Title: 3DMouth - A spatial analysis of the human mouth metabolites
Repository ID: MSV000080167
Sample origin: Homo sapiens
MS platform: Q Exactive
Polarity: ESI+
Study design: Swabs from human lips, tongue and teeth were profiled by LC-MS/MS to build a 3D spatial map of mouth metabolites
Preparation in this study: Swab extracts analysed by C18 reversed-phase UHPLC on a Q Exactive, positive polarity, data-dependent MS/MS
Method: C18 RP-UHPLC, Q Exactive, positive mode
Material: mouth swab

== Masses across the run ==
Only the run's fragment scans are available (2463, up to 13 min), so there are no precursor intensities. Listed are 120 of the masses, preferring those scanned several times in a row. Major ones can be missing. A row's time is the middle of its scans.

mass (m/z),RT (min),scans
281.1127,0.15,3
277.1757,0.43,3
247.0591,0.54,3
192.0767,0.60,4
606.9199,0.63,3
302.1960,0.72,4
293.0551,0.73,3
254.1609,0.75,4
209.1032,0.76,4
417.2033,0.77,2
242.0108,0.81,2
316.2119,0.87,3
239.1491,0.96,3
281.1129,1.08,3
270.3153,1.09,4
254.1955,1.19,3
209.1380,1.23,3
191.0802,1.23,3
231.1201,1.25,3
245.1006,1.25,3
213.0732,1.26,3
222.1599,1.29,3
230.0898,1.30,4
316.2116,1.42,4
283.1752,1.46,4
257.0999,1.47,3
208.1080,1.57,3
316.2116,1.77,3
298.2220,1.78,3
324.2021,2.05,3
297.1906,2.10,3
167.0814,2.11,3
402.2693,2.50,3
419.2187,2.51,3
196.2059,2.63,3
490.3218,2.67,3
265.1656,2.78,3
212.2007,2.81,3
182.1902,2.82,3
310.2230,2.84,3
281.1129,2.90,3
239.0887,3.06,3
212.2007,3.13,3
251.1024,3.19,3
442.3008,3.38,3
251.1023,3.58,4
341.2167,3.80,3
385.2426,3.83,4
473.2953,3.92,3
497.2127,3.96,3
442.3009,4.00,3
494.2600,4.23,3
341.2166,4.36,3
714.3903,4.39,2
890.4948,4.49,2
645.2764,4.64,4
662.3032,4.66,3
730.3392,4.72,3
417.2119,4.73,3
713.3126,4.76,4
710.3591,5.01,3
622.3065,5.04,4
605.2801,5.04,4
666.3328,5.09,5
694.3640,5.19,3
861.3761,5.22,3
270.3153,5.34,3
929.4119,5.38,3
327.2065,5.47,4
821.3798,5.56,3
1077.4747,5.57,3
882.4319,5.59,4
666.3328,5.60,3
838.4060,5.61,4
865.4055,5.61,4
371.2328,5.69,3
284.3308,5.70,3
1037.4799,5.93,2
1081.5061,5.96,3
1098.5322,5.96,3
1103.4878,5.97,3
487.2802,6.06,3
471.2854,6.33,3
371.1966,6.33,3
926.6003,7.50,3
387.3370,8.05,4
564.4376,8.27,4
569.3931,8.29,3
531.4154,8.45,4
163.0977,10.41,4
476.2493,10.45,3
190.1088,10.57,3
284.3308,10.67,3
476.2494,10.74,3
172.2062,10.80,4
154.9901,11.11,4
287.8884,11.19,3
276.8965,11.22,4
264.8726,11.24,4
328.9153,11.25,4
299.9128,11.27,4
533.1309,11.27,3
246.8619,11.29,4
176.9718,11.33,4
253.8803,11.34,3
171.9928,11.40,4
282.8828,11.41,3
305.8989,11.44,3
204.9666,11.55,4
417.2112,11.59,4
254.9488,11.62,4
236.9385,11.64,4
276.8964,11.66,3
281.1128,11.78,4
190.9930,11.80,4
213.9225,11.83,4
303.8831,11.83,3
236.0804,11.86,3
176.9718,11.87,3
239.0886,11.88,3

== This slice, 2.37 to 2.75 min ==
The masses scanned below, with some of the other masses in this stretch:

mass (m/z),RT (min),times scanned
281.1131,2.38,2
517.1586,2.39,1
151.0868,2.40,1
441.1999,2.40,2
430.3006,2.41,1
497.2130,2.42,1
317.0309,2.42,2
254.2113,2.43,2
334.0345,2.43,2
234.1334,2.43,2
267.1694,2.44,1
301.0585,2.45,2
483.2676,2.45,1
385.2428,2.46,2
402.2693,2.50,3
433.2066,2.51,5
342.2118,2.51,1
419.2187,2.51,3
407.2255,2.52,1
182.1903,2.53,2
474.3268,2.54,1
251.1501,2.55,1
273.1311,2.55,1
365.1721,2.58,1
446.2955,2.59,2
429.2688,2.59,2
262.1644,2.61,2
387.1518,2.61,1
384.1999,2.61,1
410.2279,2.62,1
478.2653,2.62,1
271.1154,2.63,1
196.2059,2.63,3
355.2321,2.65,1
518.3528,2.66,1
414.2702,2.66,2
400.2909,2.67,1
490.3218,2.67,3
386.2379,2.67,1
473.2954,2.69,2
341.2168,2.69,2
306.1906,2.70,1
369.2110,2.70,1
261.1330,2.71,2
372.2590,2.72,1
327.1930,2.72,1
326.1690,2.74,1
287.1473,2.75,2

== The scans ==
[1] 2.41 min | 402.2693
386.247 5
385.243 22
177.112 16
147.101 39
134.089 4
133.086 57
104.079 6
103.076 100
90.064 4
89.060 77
Likely COCCOCCOCCOCCOCCOCCOCCOCCO (C17H36O9, [M+NH4]+). Estimated probability 0.77.
Ranked candidates for C17H36O9 [M+NH4]+:
- COCCOCCOCCOCCOCCOCCOCCOCCO, p=0.77
- none of these, p=0.23
Peak assignments:
- 89.060: C4H9O2+
- 103.076: C5H11O2+ (*CCOCCOC)
- 147.101: C7H15O3+ (*CCOCCOCCOC)
- 177.112: C8H17O4+
- 385.243: C17H37O9+ loss of NH3

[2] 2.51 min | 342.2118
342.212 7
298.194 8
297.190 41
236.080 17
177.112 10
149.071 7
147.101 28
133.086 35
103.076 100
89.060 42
Tentatively COCCOCCOCCOCCOCCOCCOC=O or a related isomer (C14H28O8, [M+NH4]+). Estimated probability 0.51.
Ranked candidates for C14H28O8 [M+NH4]+:
- COCCOCCOCCOCCOCCOCCOC=O, p=0.33
- none of these, p=0.67
Peak assignments:
- 89.060: C4H9O2+
- 103.076: C5H11O2+
- 147.101: C7H15O3+ loss of C7H17NO5
- 177.112: C8H17O4+ loss of C6H15NO4
- 297.190: C13H29O7+ loss of CH3NO
- 342.212: precursor

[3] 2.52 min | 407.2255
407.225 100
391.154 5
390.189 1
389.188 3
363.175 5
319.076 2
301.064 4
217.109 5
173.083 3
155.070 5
Comes out with scan 1, and together they fit one molecule, C17H36O9, as [M+NH4]+ there and [M+Na]+ here. The ion is then C17H36NaO9+.

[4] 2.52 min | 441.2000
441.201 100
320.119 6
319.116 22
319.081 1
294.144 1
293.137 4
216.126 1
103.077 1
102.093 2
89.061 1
Tentatively Cc1ccc(NC(=O)NC(C)c2ccccn2)cc1NC(=O)NC(C)c1ccccn1 or a related isomer (C23H26N6O2, [M+Na]+). This ion alone may not settle the call. Estimated probability 0.51.
Peak assignments:
- 102.093: C5H12NO+
- 216.126: C11H14N5+
- 441.201: precursor

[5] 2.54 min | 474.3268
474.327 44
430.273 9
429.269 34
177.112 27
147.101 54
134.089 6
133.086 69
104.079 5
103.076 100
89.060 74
Likely formula C21H44O10 ([M+NH4]+, ion C21H48NO10+). Estimated probability 0.91. Likely class: Organooxygen compounds. A better scan would help confirm this.
Peak assignments:
- 89.060: C4H9O2+
- 103.076: C5H11O2+
- 147.101: C7H15O3+
- 177.112: C8H17O4+
- 429.269: C19H41O10+ loss of C2H7N
- 474.327: precursor

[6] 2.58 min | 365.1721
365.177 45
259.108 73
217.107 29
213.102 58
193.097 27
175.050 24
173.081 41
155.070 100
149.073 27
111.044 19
Likely formula C18H24N2O6 ([M+H]+, ion C18H25N2O6+). Estimated probability 0.88.
Peak assignments:
- 111.044: C6H7O2+
- 149.073: C8H9N2O+
- 175.050: C9H7N2O2+ loss of C9H18O4
- 193.097: C10H13N2O2+ loss of C8H12O4
- 213.102: C13H13N2O+ loss of C5H12O5
- 217.107: C10H17O5+ loss of C8H8N2O
- 259.108: C14H15N2O3+ loss of C4H10O3

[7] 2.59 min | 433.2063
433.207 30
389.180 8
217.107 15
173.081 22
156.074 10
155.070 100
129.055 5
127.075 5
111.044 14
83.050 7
Tentatively 1,4,7,14,17,20-hexaoxacyclohexacosane-8,13,21,26-tetrone, O=C1CCCCC(=O)OCCOCCOC(=O)CCCCC(=O)OCCOCCO1 (C20H32O10, [M+H]+). Estimated probability 0.67.
Ranked candidates for C20H32O10 [M+H]+:
- 1,4,7,14,17,20-hexaoxacyclohexacosane-8,13,21,26-tetrone, O=C1CCCCC(=O)OCCOCCOC(=O)CCCCC(=O)OCCOCCO1, p=0.67
- none of these, p=0.33
Peak assignments:
- 83.050: C5H7O+
- 111.044: C6H7O2+
- 127.075: C7H11O2+
- 129.055: C6H9O3+
- 217.107: C10H17O5+
- 389.180: C18H29O9+ loss of C2H4O
- 433.207: precursor

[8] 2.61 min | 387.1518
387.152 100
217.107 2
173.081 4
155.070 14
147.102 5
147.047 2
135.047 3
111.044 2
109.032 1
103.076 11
Comes out with scan 6, and together they fit one molecule, C18H24N2O6, as [M+H]+ there and [M+Na]+ here. So this ion is probably C18H24N2NaO6+.
Peak assignments:
- 103.076: C5H11O2+
- 111.044: C6H7O2+
- 147.102: C7H15O3+
- 387.152: precursor

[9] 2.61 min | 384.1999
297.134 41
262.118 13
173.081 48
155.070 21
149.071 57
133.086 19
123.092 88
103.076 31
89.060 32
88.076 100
Best ion formula, uncertain: C19H30NO7+. This ion alone may not settle the call. Estimated probability 0.74.
Peak assignments:
- 88.076: C4H10NO+
- 89.060: C4H9O2+
- 103.076: C5H11O2+
- 297.134: C15H21O6+ loss of C4H9NO

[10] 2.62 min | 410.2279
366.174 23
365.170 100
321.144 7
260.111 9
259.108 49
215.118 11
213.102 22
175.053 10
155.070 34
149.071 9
Best ion formula, uncertain: C20H32N3O6+. Estimated probability 0.53.
Peak assignments:
- 149.071: C8H9N2O+
- 175.053: C9H7N2O2+
- 213.102: C13H13N2O+
- 215.118: C13H15N2O+ loss of C7H17NO5
- 321.144: C16H21N2O5+ loss of C4H11NO
- 365.170: C18H25N2O6+ loss of C2H7N

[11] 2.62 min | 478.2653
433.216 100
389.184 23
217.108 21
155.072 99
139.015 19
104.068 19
Best ion formula, uncertain: C20H41NNaO10+. This ion alone may not settle the call.

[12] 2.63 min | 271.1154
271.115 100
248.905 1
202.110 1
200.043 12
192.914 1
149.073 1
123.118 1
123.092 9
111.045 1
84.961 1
The ion is C11H20NaO6+. This ion alone may not settle the call.

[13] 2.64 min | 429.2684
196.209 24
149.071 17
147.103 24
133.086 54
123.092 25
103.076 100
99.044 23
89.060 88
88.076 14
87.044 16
Tentatively nonaethylene glycol monomethyl ether, COCCOCCOCCOCCOCCOCCOCCOCCOCCO or a related isomer (C19H40O10, [M+H]+). Estimated probability 0.50.
Ranked candidates for C19H40O10 [M+H]+:
- nonaethylene glycol monomethyl ether, COCCOCCOCCOCCOCCOCCOCCOCCOCCO, p=0.34
- none of these, p=0.66
Peak assignments:
- 87.044: C4H7O2+
- 89.060: C4H9O2+
- 99.044: C5H7O2+
- 103.076: C5H11O2+
- 147.103: C7H15O3+

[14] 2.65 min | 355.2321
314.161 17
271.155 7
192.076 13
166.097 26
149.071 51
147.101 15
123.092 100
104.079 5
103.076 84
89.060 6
The ion is C16H35O8+. Much of the strong signal is not assigned to this ion.

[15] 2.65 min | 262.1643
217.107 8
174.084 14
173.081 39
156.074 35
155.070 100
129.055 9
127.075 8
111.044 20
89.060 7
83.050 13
Best ion formula, uncertain: C12H24NO5+. A better scan would help confirm this. Much of the strong signal is not assigned to this ion.

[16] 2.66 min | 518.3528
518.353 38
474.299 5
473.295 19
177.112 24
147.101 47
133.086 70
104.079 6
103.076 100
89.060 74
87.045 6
Neutral losses: C2H7N to 473.295. Fragments with one fitting formula: 89.060 C4H9O2+, 87.045 C4H7O2+.

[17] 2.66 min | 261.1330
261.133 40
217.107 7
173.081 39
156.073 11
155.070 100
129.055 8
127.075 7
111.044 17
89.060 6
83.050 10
Probably not a sample metabolite as such: magnesium adduct ion, MgC12H19N3O2+. Estimated probability 0.65.

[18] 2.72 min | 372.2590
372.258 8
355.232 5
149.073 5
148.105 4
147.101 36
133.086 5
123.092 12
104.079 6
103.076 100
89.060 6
Likely COCCOCCOCCOCCOCCOCCOCCOC (C16H34O8, [M+NH4]+). Estimated probability 0.80.
Ranked candidates for C16H34O8 [M+NH4]+:
- COCCOCCOCCOCCOCCOCCOCCOC, p=0.80
- none of these, p=0.20
Peak assignments:
- 89.060: C4H9O2+ (*COCCOC)
- 103.076: C5H11O2+ (*CCOCCOC)
- 147.101: C7H15O3+ (*CCOCCOCCOC)
- 355.232: C16H35O8+ loss of NH3
- 372.258: precursor

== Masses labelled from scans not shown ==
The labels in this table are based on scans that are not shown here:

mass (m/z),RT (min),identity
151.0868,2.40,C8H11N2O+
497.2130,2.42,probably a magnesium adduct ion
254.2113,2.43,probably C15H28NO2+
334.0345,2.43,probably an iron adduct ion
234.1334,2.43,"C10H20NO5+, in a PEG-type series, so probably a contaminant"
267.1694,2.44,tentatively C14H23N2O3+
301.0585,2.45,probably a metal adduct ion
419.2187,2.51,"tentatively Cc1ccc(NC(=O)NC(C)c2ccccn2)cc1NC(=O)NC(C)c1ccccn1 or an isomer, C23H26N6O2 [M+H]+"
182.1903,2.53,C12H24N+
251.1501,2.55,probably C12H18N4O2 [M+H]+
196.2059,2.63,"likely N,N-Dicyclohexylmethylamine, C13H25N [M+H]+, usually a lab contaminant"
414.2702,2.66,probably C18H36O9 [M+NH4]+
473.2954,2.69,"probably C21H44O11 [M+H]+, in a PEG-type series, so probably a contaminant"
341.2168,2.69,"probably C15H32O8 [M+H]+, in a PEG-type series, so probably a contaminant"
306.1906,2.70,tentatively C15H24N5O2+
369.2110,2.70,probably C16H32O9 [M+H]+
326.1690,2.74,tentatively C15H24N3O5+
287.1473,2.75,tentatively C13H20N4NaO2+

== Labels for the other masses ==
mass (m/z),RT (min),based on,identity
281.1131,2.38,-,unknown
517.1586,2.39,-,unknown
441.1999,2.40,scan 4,"tentatively Cc1ccc(NC(=O)NC(C)c2ccccn2)cc1NC(=O)NC(C)c1ccccn1 or an isomer, C23H26N6O2 [M+Na]+"
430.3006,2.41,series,"likely an ethoxylated polymer, in a series 44.026 Da apart in neutral mass"
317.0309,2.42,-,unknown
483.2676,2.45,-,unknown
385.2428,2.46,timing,"probably [M+H]+ of the molecule that gives 402.2693 (likely COCCOCCOCCOCCOCCOCCOCCOCCO), usually a lab contaminant"
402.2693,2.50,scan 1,"likely COCCOCCOCCOCCOCCOCCOCCOCCO, C17H36O9 [M+NH4]+, usually a lab contaminant"
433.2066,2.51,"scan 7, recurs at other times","tentatively 1,4,7,14,17,20-hexaoxacyclohexacosane-8,13,21,26-tetrone, C20H32O10 [M+H]+, usually a lab contaminant (perhaps background, or a peak's tail)"
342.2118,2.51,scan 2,"tentatively COCCOCCOCCOCCOCCOCCOC=O or an isomer, C14H28O8 [M+NH4]+, usually a lab contaminant"
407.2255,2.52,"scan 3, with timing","probably [M+Na]+ of the molecule that gives 402.2693 (likely COCCOCCOCCOCCOCCOCCOCCOCCO), usually a lab contaminant"
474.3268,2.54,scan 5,"probably C21H44O10 [M+NH4]+, in a PEG-type series, so probably a contaminant"
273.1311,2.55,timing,probably [M+Na]+ of the molecule that gives 251.1501 (C12H18N4O2)
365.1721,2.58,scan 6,probably C18H24N2O6 [M+H]+
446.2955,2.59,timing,"probably [M+NH4]+ of the molecule that gives 429.2688 (tentatively nonaethylene glycol monomethyl ether or an isomer), usually a lab contaminant"
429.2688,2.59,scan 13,"tentatively nonaethylene glycol monomethyl ether or an isomer, C19H40O10 [M+H]+, usually a lab contaminant"
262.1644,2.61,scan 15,"tentatively C12H24NO5+ (the spectrum may be mixed), in a PEG-type series, so probably a contaminant"
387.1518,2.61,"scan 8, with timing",probably [M+Na]+ of the molecule that gives 365.1721 (C18H24N2O6)
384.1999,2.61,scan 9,tentatively C19H30NO7+
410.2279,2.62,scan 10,tentatively C20H32N3O6+
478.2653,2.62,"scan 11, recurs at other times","tentatively C20H41NNaO10+ (perhaps background, or a peak's tail)"
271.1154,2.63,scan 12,probably C11H20NaO6+
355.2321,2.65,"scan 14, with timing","probably [M+H]+ of the molecule that gives 372.2590 (likely COCCOCCOCCOCCOCCOCCOCCOC), usually a lab contaminant"
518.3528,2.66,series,"likely an ethoxylated polymer, in a series 44.026 Da apart in neutral mass"
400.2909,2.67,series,"likely an ethoxylated polymer, in a series 44.026 Da apart in neutral mass"
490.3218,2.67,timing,"probably [M+NH4]+ of the molecule that gives 473.2954 (C21H44O11), in a PEG-type series, so probably a contaminant"
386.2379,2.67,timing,probably [M+NH4]+ of the molecule that gives 369.2110 (C16H32O9)
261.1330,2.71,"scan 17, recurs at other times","probably a magnesium adduct ion (perhaps background, or a peak's tail)"
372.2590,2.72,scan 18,"likely COCCOCCOCCOCCOCCOCCOCCOC, C16H34O8 [M+NH4]+, usually a lab contaminant"
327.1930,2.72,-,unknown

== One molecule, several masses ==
- At 2.50 min, 3 masses probably come from one molecule, likely COCCOCCOCCOCCOCCOCCOCCOCCO (C17H36O9), usually a lab contaminant: 402.2693 [M+NH4]+, 385.2428 [M+H]+ and 407.2255 [M+Na]+.
- At 2.55 min, 2 masses probably come from one molecule, C12H18N4O2: 251.1501 [M+H]+ and 273.1311 [M+Na]+.
- At 2.58 min, 2 masses probably come from one molecule, C18H24N2O6: 365.1721 [M+H]+ and 387.1518 [M+Na]+.
- At 2.59 min, 2 masses probably come from one molecule, tentatively nonaethylene glycol monomethyl ether or an isomer (C19H40O10), usually a lab contaminant: 429.2688 [M+H]+ and 446.2955 [M+NH4]+.
- At 2.69 min, 2 masses probably come from one molecule, C21H44O11, in a PEG-type series, so probably a contaminant: 473.2954 [M+H]+ and 490.3218 [M+NH4]+.
- At 2.70 min, 2 masses probably come from one molecule, C16H32O9: 369.2110 [M+H]+ and 386.2379 [M+NH4]+.
- At 2.72 min, 2 masses probably come from one molecule, likely COCCOCCOCCOCCOCCOCCOCCOC (C16H34O8), usually a lab contaminant: 372.2590 [M+NH4]+ and 355.2321 [M+H]+.